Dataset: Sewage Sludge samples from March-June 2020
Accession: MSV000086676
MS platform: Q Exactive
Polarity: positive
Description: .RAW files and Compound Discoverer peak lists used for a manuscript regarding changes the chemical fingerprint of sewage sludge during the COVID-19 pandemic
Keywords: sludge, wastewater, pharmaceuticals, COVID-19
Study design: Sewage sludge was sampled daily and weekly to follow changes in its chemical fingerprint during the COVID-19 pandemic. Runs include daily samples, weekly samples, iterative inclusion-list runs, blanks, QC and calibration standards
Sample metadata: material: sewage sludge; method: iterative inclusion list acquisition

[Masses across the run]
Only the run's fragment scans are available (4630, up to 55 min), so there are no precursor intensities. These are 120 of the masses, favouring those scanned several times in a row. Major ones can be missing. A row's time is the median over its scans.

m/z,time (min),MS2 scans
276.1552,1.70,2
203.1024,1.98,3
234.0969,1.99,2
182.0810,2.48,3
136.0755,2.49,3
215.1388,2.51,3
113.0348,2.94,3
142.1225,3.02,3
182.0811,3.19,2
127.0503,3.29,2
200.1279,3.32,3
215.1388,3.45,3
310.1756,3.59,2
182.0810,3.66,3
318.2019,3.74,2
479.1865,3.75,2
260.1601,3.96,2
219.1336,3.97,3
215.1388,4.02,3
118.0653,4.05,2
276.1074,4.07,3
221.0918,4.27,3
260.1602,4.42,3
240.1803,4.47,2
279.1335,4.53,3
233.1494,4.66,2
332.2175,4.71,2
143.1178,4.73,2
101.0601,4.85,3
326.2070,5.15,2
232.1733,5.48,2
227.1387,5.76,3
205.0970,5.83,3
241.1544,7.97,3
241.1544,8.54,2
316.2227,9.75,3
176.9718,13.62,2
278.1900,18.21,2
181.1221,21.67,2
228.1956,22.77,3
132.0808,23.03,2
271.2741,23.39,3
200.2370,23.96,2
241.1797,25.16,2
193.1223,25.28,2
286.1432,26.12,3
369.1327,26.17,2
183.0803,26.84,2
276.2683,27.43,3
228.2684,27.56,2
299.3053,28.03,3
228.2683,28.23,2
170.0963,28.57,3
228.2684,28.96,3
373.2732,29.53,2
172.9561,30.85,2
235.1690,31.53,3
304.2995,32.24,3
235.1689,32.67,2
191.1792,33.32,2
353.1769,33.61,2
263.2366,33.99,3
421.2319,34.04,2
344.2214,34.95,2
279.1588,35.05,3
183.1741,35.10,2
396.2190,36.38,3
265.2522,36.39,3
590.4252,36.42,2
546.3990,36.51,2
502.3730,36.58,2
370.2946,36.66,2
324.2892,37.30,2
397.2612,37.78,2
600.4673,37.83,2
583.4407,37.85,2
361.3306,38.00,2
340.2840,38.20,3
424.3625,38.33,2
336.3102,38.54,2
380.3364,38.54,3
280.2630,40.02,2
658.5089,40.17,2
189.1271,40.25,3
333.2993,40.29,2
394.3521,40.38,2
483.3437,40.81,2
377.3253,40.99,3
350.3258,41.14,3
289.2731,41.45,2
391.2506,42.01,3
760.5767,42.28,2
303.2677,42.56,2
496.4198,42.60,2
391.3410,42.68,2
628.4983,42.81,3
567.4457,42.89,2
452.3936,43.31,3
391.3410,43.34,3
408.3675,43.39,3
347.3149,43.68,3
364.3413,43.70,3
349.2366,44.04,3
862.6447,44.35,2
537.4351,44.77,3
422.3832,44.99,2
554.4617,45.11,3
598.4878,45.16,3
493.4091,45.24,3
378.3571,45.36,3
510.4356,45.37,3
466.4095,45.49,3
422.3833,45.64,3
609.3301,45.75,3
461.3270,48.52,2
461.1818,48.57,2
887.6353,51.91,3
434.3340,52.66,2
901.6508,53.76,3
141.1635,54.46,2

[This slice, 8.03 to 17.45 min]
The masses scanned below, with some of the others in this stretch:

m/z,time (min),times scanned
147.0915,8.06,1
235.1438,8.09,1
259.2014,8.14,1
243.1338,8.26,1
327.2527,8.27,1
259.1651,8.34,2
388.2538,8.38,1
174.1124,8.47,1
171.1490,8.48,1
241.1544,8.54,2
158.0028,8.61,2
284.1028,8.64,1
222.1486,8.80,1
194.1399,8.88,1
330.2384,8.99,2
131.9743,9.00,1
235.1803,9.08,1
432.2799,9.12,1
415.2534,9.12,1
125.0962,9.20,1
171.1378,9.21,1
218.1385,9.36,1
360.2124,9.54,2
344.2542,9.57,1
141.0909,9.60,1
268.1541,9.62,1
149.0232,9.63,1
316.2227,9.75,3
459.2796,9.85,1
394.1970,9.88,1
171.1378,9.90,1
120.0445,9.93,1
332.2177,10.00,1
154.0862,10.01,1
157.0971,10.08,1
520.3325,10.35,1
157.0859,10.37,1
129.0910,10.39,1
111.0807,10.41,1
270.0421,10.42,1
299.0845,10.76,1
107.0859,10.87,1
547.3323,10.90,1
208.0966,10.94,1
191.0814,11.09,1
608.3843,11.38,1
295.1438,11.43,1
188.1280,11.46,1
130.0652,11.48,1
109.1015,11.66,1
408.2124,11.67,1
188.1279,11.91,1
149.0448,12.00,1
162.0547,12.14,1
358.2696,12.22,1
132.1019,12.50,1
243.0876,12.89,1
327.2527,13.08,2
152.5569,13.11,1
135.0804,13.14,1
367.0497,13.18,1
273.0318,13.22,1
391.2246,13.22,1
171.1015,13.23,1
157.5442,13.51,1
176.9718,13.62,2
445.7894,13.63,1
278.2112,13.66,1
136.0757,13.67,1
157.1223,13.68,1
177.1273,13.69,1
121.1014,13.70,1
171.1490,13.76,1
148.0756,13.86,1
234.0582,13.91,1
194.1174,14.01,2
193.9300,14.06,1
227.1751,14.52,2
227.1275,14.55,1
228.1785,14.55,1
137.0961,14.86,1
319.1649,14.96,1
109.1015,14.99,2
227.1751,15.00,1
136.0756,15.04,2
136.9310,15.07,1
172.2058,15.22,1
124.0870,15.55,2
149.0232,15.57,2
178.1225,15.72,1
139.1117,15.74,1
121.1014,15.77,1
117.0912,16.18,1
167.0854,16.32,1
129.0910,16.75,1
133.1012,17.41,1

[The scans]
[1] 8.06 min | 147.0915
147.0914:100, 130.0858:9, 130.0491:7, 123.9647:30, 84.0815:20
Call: Tentative composition C9H11N2+. This scan alone may not settle the call.

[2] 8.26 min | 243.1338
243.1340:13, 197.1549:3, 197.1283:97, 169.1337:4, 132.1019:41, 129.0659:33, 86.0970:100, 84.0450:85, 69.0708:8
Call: Neutral losses: CH2O2 to 197.1283. Ion C11H19N2O4+, likely [M+H]+ of C11H18N2O4; structure open. Confidence 0.83. Likely class: Carboxylic acids and derivatives.
Candidates for C11H18N2O4 [M+H]+, with the chance of each:
4% 3-(5-butan-2-yl-3,6-dioxopiperazin-2-yl)propanoic acid, CCC(C)C1NC(=O)C(CCC(=O)O)NC1=O
4% PyroglutamylIsoleucine, CCC(C)C(NC(=O)C1CCC(=O)N1)C(=O)O
4% Pyroglutamylleucine, CC(C)CC(NC(=O)C1CCC(=O)N1)C(=O)O
88% other

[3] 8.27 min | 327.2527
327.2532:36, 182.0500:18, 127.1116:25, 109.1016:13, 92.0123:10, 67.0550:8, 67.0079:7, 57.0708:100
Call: Tentative composition C19H35O4+.

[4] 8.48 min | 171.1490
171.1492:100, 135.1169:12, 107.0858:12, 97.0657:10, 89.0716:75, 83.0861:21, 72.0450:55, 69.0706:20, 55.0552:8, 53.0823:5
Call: Tentatively 3-Cyclohexyl-1,1-dimethylurea, CN(C)C(=O)NC1CCCCC1 (C9H18N2O, [M+H]+). Confidence 0.60.
Candidates for C9H18N2O [M+H]+, with the chance of each:
60% 3-Cyclohexyl-1,1-dimethylurea, CN(C)C(=O)NC1CCCCC1
40% other

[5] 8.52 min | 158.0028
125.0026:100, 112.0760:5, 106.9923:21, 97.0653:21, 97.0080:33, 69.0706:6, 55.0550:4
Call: No confident formula. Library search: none.

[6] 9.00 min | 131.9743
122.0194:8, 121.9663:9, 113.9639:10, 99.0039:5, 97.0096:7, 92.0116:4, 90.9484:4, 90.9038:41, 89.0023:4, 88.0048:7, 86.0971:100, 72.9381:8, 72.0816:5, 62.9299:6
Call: Neutral losses: H2O to 113.9639. No confident formula. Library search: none.

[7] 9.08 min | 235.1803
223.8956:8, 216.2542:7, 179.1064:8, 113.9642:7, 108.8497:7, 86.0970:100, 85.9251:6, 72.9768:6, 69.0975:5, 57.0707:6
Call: Ion C14H23N2O+, likely [M+H]+ of C14H22N2O; structure open. Confidence 0.82. Likely class: Benzene and substituted derivatives.

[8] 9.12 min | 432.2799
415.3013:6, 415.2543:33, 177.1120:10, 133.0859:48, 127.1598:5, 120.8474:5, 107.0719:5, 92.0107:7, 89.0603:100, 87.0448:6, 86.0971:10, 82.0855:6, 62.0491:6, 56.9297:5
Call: Neutral losses: NH3 to 415.2543. Likely Nonaethylene glycol, OCCOCCOCCOCCOCCOCCOCCOCCOCCO (C18H38O10, [M+NH4]+). Confidence 0.85. Likely class: Organooxygen compounds.
Candidates for C18H38O10 [M+NH4]+, with the chance of each:
85% Nonaethylene glycol, OCCOCCOCCOCCOCCOCCOCCOCCOCCO
15% other

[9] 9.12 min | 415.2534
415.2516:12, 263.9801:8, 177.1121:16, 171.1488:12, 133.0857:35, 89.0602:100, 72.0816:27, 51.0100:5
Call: Elutes with scan 8, and together they fit one molecule, C18H38O10, as [M+NH4]+ there and [M+H]+ here. Likely Nonaethylene glycol, OCCOCCOCCOCCOCCOCCOCCOCCOCCO (C18H38O10, [M+H]+). Confidence 0.88. Likely class: Organooxygen compounds.
Candidates for C18H38O10 [M+H]+, with the chance of each:
88% Nonaethylene glycol, OCCOCCOCCOCCOCCOCCOCCOCCOCCO
12% other

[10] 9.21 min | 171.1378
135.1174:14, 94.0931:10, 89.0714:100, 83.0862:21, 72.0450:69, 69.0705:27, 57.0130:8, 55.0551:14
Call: Neutral losses: 2 H2O to 135.1174. Ion C10H19O2+, likely [M+H]+ of C10H18O2; structure open.

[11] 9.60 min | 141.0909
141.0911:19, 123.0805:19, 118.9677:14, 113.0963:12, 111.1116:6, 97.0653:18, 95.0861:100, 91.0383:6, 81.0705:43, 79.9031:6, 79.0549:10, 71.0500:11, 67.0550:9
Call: Neutral losses: H2O to 123.0805, CO to 113.0963, CH2O2 to 95.0861, C2H4O2 to 81.0705. The ion is C8H13O2+. This scan alone may not settle the call. Confidence 0.98.

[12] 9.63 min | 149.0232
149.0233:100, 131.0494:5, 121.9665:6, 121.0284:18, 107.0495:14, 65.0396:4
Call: Neutral losses: CO to 121.0284. The ion is C8H5O3+.

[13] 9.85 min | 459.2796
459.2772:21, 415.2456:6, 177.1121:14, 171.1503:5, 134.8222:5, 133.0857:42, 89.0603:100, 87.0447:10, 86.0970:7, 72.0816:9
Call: Likely decaethylene glycol, OCCOCCOCCOCCOCCOCCOCCOCCOCCOCCO (C20H42O11, [M+H]+). Confidence 0.90. Likely class: Organooxygen compounds.
Candidates for C20H42O11 [M+H]+, with the chance of each:
90% decaethylene glycol, OCCOCCOCCOCCOCCOCCOCCOCCOCCOCCO
10% other

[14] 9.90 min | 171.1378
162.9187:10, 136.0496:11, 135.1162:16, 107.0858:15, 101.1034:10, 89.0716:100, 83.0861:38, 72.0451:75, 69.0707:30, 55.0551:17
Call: Neutral losses: 2 H2O to 135.1162. Ion C10H19O2+, likely [M+H]+ of C10H18O2; structure open.

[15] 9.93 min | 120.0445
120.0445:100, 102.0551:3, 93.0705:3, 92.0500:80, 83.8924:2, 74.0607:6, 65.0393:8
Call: Neutral losses: CO to 92.0500. Likely 2-Aminobenzoic acid, Nc1ccccc1C(=O)O (C7H7NO2, [M+H-H2O]+). Confidence 0.77.
Candidates for C7H7NO2 [M+H-H2O]+, with the chance of each:
77% 2-Aminobenzoic acid, Nc1ccccc1C(=O)O
23% other

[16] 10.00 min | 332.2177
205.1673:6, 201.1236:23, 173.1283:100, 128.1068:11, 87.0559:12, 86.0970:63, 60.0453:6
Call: Ion C15H30N3O5+, likely [M+H]+ of C15H29N3O5; structure open. Confidence 1.00. Likely class: Carboxylic acids and derivatives.
Candidates for C15H29N3O5 [M+H]+, with the chance of each:
16% Ser-Ile-Ile, CCC(C)C(NC(=O)C(NC(=O)C(N)CO)C(C)CC)C(=O)O
10% Ser-Ile-Leu, CCC(C)C(NC(=O)C(N)CO)C(=O)NC(CC(C)C)C(=O)O
4% Ser-Leu-Leu, CC(C)CC(NC(=O)C(CC(C)C)NC(=O)C(N)CO)C(=O)O
4% Ser-Leu-Ile, CCC(C)C(NC(=O)C(CC(C)C)NC(=O)C(N)CO)C(=O)O
66% other

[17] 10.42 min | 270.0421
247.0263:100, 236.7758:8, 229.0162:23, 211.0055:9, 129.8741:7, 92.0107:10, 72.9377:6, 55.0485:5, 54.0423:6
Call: Reads as metal adduct ion. Confidence 0.51.

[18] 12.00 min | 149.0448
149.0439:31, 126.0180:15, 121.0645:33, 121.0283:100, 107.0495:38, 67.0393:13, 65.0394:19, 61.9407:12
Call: Tentative composition C6H13S2+. This scan alone may not settle the call.

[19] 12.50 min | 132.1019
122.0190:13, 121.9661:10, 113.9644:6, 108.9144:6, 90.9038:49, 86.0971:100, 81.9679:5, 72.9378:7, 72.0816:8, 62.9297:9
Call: Neutral losses: CH2O2 to 86.0971. Tentatively Leucine, CC(C)CC(N)C(=O)O or a related isomer (C6H13NO2, [M+H]+). Confidence 0.56. Likely class: Carboxylic acids and derivatives.

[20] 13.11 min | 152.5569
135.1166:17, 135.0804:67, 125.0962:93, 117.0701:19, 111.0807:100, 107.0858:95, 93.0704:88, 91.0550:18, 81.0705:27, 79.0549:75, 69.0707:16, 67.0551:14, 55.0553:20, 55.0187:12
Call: No confident formula. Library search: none.

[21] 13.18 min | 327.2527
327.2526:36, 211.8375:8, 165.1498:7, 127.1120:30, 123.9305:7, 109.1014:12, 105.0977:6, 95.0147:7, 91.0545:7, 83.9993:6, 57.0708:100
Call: Tentative composition C19H35O4+.

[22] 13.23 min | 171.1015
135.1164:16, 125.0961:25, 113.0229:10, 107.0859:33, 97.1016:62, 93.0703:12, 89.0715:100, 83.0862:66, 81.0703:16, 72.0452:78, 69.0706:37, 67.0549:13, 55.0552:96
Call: Neutral losses: CH2O2 to 125.0961, CH2O2 + H2O to 107.0859, C2H2O3 to 97.1016. The ion is C9H15O3+. Confidence 0.94.
Candidates, with the chance of each:
21% Azelaic acid, O=C(O)CCCCCCCC(=O)O as [M+H-H2O]+
7% 4-hydroxybut-2-enyl 3-methylbut-2-enoate, CC(C)=CC(=O)OCC=CCO as [M+H]+
72% other

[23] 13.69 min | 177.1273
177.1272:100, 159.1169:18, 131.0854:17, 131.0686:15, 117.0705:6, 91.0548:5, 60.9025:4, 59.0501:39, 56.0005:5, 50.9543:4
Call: Neutral losses: H2O to 159.1169, C2H6O to 131.0854. Ion C12H17O+, likely [M+H]+ of C12H16O; structure open. Confidence 0.80.

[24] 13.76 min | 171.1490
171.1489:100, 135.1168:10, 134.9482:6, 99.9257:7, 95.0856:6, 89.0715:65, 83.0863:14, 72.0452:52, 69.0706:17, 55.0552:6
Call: Tentatively 3-Cyclohexyl-1,1-dimethylurea, CN(C)C(=O)NC1CCCCC1 (C9H18N2O, [M+H]+). Confidence 0.60.
Candidates for C9H18N2O [M+H]+, with the chance of each:
60% 3-Cyclohexyl-1,1-dimethylurea, CN(C)C(=O)NC1CCCCC1
40% other

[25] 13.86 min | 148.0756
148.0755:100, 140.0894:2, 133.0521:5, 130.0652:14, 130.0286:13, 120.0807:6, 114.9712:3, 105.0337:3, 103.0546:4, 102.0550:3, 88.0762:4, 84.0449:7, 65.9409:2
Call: Neutral losses: H2O to 130.0652, CO to 120.0807, CH3NO to 103.0546. Tentatively 3-methyl-2-oxindole, CC1C(O)=Nc2ccccc21 or a related isomer (C9H9NO, [M+H]+). Confidence 0.68. Likely class: Indoles and derivatives.
Candidates for C9H9NO [M+H]+, with the chance of each:
30% 3-methyl-2-oxindole, CC1C(O)=Nc2ccccc21
70% other

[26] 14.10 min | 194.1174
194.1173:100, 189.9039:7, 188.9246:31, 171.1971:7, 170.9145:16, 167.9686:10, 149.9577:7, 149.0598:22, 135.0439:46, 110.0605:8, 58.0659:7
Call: Neutral losses: C2H7N to 149.0598, C3H9N to 135.0439. Tentatively (4-carboxyphenyl)methyl-trimethylazanium, C[N+](C)(C)Cc1ccc(C(=O)O)cc1 (C11H16NO2, [M]+). Confidence 0.63.
Candidates for C11H16NO2 [M]+, with the chance of each:
63% (4-carboxyphenyl)methyl-trimethylazanium, C[N+](C)(C)Cc1ccc(C(=O)O)cc1
3% (3-carboxyphenyl)methyl-trimethylazanium, C[N+](C)(C)Cc1cccc(C(=O)O)c1
34% other

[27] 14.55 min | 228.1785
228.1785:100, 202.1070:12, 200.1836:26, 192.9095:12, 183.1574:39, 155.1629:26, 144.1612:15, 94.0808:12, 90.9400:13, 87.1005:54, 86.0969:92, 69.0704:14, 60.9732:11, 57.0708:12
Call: Neutral losses: CO to 200.1836, CH3NO to 183.1574. The ion is C12H23N2O2+. What was isolated is the M+1 isotope of that ion.

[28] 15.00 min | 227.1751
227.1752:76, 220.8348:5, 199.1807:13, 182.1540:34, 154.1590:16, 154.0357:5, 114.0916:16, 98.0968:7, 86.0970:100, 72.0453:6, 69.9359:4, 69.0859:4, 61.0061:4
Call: The ion is C12H23N2O2+. Confidence 1.00. Likely class: Carboxylic acids and derivatives.

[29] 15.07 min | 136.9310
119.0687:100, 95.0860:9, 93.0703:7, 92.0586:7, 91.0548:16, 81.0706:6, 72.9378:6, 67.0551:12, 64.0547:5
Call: No confident formula. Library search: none.

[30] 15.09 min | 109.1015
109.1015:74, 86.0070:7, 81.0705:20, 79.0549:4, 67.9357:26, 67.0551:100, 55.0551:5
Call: The ion is C8H13+. Confidence 1.00.

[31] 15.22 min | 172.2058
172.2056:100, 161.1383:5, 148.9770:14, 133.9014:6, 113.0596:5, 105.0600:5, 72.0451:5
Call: Tentative composition C11H26N+.

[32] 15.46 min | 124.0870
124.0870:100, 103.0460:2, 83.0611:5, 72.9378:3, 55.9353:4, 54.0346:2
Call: Tentative composition C6H10N3+. This scan alone may not settle the call.

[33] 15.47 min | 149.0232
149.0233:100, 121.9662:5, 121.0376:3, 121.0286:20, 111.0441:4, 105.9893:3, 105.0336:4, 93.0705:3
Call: Neutral losses: CO to 121.0286, CO2 to 105.0336. The ion is C8H5O3+. This scan alone may not settle the call. Confidence 0.98.

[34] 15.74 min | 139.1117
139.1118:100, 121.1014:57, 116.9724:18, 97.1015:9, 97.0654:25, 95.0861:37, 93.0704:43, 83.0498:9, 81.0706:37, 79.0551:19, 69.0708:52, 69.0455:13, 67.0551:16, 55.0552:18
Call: The ion is C9H15O+. Confidence 1.00.

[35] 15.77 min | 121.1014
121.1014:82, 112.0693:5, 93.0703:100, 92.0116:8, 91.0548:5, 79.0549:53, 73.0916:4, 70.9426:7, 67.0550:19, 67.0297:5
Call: The ion is C9H13+. Confidence 1.00.

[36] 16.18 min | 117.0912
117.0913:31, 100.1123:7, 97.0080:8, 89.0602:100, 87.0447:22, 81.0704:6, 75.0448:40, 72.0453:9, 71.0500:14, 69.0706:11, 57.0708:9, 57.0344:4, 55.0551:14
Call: Ion C6H13O2+, likely [M+H]+ of C6H12O2; structure open. Confidence 0.99. Likely class: Fatty Acyls.
Candidates for C6H12O2 [M+H]+, with the chance of each:
57% hexanoate, CCCCCC(=O)O
10% 4-Methylvaleric acid, CC(C)CCC(=O)O
5% 2-Methylvaleric Acid, CCCC(C)C(=O)O
4% CCC(C)CC(=O)O
24% other

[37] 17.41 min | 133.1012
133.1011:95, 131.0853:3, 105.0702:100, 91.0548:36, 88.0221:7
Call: The ion is C10H13+. Confidence 1.00.

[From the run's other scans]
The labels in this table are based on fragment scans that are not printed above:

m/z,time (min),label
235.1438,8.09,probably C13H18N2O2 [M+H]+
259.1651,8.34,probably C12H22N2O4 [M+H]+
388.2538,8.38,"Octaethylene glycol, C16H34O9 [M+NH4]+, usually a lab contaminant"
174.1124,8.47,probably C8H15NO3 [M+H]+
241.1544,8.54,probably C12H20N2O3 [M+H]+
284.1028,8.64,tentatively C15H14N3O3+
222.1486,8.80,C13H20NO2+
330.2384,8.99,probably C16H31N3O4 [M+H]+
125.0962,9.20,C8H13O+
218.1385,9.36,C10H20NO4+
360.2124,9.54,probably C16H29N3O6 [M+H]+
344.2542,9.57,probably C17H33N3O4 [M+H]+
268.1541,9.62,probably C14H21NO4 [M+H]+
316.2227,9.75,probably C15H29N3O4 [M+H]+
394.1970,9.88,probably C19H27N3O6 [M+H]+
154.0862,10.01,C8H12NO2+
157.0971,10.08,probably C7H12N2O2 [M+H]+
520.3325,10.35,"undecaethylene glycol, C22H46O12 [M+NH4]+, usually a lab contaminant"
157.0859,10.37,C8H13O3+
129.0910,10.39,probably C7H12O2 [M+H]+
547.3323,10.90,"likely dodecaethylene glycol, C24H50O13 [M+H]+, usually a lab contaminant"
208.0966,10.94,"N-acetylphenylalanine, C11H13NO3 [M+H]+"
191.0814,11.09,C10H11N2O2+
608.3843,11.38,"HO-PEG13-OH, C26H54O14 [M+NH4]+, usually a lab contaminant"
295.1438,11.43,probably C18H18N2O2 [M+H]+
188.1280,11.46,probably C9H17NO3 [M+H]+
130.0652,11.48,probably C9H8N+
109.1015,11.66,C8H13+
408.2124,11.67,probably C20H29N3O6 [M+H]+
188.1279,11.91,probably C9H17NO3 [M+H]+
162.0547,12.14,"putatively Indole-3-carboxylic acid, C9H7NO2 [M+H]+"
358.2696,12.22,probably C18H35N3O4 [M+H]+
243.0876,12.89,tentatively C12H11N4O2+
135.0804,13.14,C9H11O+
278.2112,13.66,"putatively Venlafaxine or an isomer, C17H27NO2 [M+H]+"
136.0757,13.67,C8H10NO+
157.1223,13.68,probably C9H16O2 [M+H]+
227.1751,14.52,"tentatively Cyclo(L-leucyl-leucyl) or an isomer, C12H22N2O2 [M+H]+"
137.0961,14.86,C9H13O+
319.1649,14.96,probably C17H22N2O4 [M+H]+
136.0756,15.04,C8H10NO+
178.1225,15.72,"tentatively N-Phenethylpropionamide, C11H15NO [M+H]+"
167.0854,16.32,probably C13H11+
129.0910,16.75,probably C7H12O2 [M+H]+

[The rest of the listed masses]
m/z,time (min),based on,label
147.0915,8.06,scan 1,tentatively C9H11N2+
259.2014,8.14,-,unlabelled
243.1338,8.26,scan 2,probably C11H18N2O4 [M+H]+
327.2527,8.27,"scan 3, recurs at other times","tentatively C19H35O4+ (perhaps background, or a peak's tail)"
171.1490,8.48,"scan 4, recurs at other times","tentatively 3-Cyclohexyl-1,1-dimethylurea, C9H18N2O [M+H]+ (perhaps background, or a peak's tail)"
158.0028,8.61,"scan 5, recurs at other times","unlabelled (perhaps background, or a peak's tail)"
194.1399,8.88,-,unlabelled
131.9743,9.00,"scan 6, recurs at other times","unlabelled (perhaps background, or a peak's tail)"
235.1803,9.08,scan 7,probably C14H22N2O [M+H]+
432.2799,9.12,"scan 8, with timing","probably [M+NH4]+ of the molecule that gives 415.2534 (likely Nonaethylene glycol), usually a lab contaminant"
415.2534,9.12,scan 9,"likely Nonaethylene glycol, C18H38O10 [M+H]+, usually a lab contaminant"
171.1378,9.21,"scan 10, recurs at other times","probably C10H18O2 [M+H]+ (perhaps background, or a peak's tail)"
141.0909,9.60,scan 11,probably C8H13O2+
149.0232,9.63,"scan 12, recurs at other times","probably C8H5O3+ (perhaps background, or a peak's tail)"
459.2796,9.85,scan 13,"likely decaethylene glycol, C20H42O11 [M+H]+, usually a lab contaminant"
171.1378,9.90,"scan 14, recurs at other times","probably C10H18O2 [M+H]+ (perhaps background, or a peak's tail)"
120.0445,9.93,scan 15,"likely 2-Aminobenzoic acid, C7H7NO2 [M+H-H2O]+"
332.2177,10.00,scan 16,probably C15H29N3O5 [M+H]+
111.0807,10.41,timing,probably [M+H-H2O]+ of the molecule that gives 129.0910 (C7H12O2)
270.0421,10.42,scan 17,probably a metal adduct ion
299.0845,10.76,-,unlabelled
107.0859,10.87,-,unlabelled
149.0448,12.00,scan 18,tentatively C6H13S2+
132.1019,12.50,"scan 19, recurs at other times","tentatively Leucine or an isomer, C6H13NO2 [M+H]+ (perhaps background, or a peak's tail)"
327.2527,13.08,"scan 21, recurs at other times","tentatively C19H35O4+ (perhaps background, or a peak's tail)"
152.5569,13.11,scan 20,unlabelled
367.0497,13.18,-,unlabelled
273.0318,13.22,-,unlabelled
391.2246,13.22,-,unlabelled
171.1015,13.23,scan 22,C9H15O3+
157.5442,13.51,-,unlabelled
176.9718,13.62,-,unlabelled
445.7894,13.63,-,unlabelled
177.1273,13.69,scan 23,probably C12H16O [M+H]+
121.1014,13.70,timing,probably [M+H-2H2O]+ of the molecule that gives 157.1223 (C9H16O2)
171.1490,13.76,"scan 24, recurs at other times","tentatively 3-Cyclohexyl-1,1-dimethylurea, C9H18N2O [M+H]+ (perhaps background, or a peak's tail)"
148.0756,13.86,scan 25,"tentatively 3-methyl-2-oxindole or an isomer, C9H9NO [M+H]+"
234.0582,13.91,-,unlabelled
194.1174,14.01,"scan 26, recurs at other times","tentatively (4-carboxyphenyl)methyl-trimethylazanium, C11H16NO2 [M]+, usually a lab contaminant (perhaps background, or a peak's tail)"
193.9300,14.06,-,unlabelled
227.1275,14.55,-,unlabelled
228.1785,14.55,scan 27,perhaps an isotope peak of C12H23N2O2+
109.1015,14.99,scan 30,C8H13+
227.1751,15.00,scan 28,C12H23N2O2+
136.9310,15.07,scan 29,unlabelled
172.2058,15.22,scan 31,tentatively C11H26N+
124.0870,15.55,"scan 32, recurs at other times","tentatively C6H10N3+ (perhaps background, or a peak's tail)"
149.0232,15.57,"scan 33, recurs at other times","probably C8H5O3+ (perhaps background, or a peak's tail)"
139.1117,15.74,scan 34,C9H15O+
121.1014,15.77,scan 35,C9H13+
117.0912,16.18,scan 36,probably C6H12O2 [M+H]+
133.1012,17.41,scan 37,C10H13+

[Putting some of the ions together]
- At 9.12 min, 2 masses probably come from one molecule, likely Nonaethylene glycol (C18H38O10), usually a lab contaminant: 415.2534 [M+H]+ and 432.2799 [M+NH4]+.
- At 10.39 min, 2 masses probably come from one molecule, C7H12O2: 129.0910 [M+H]+ and 111.0807 [M+H-H2O]+.
- At 13.68 min, 2 masses probably come from one molecule, C9H16O2: 157.1223 [M+H]+ and 121.1014 [M+H-2H2O]+.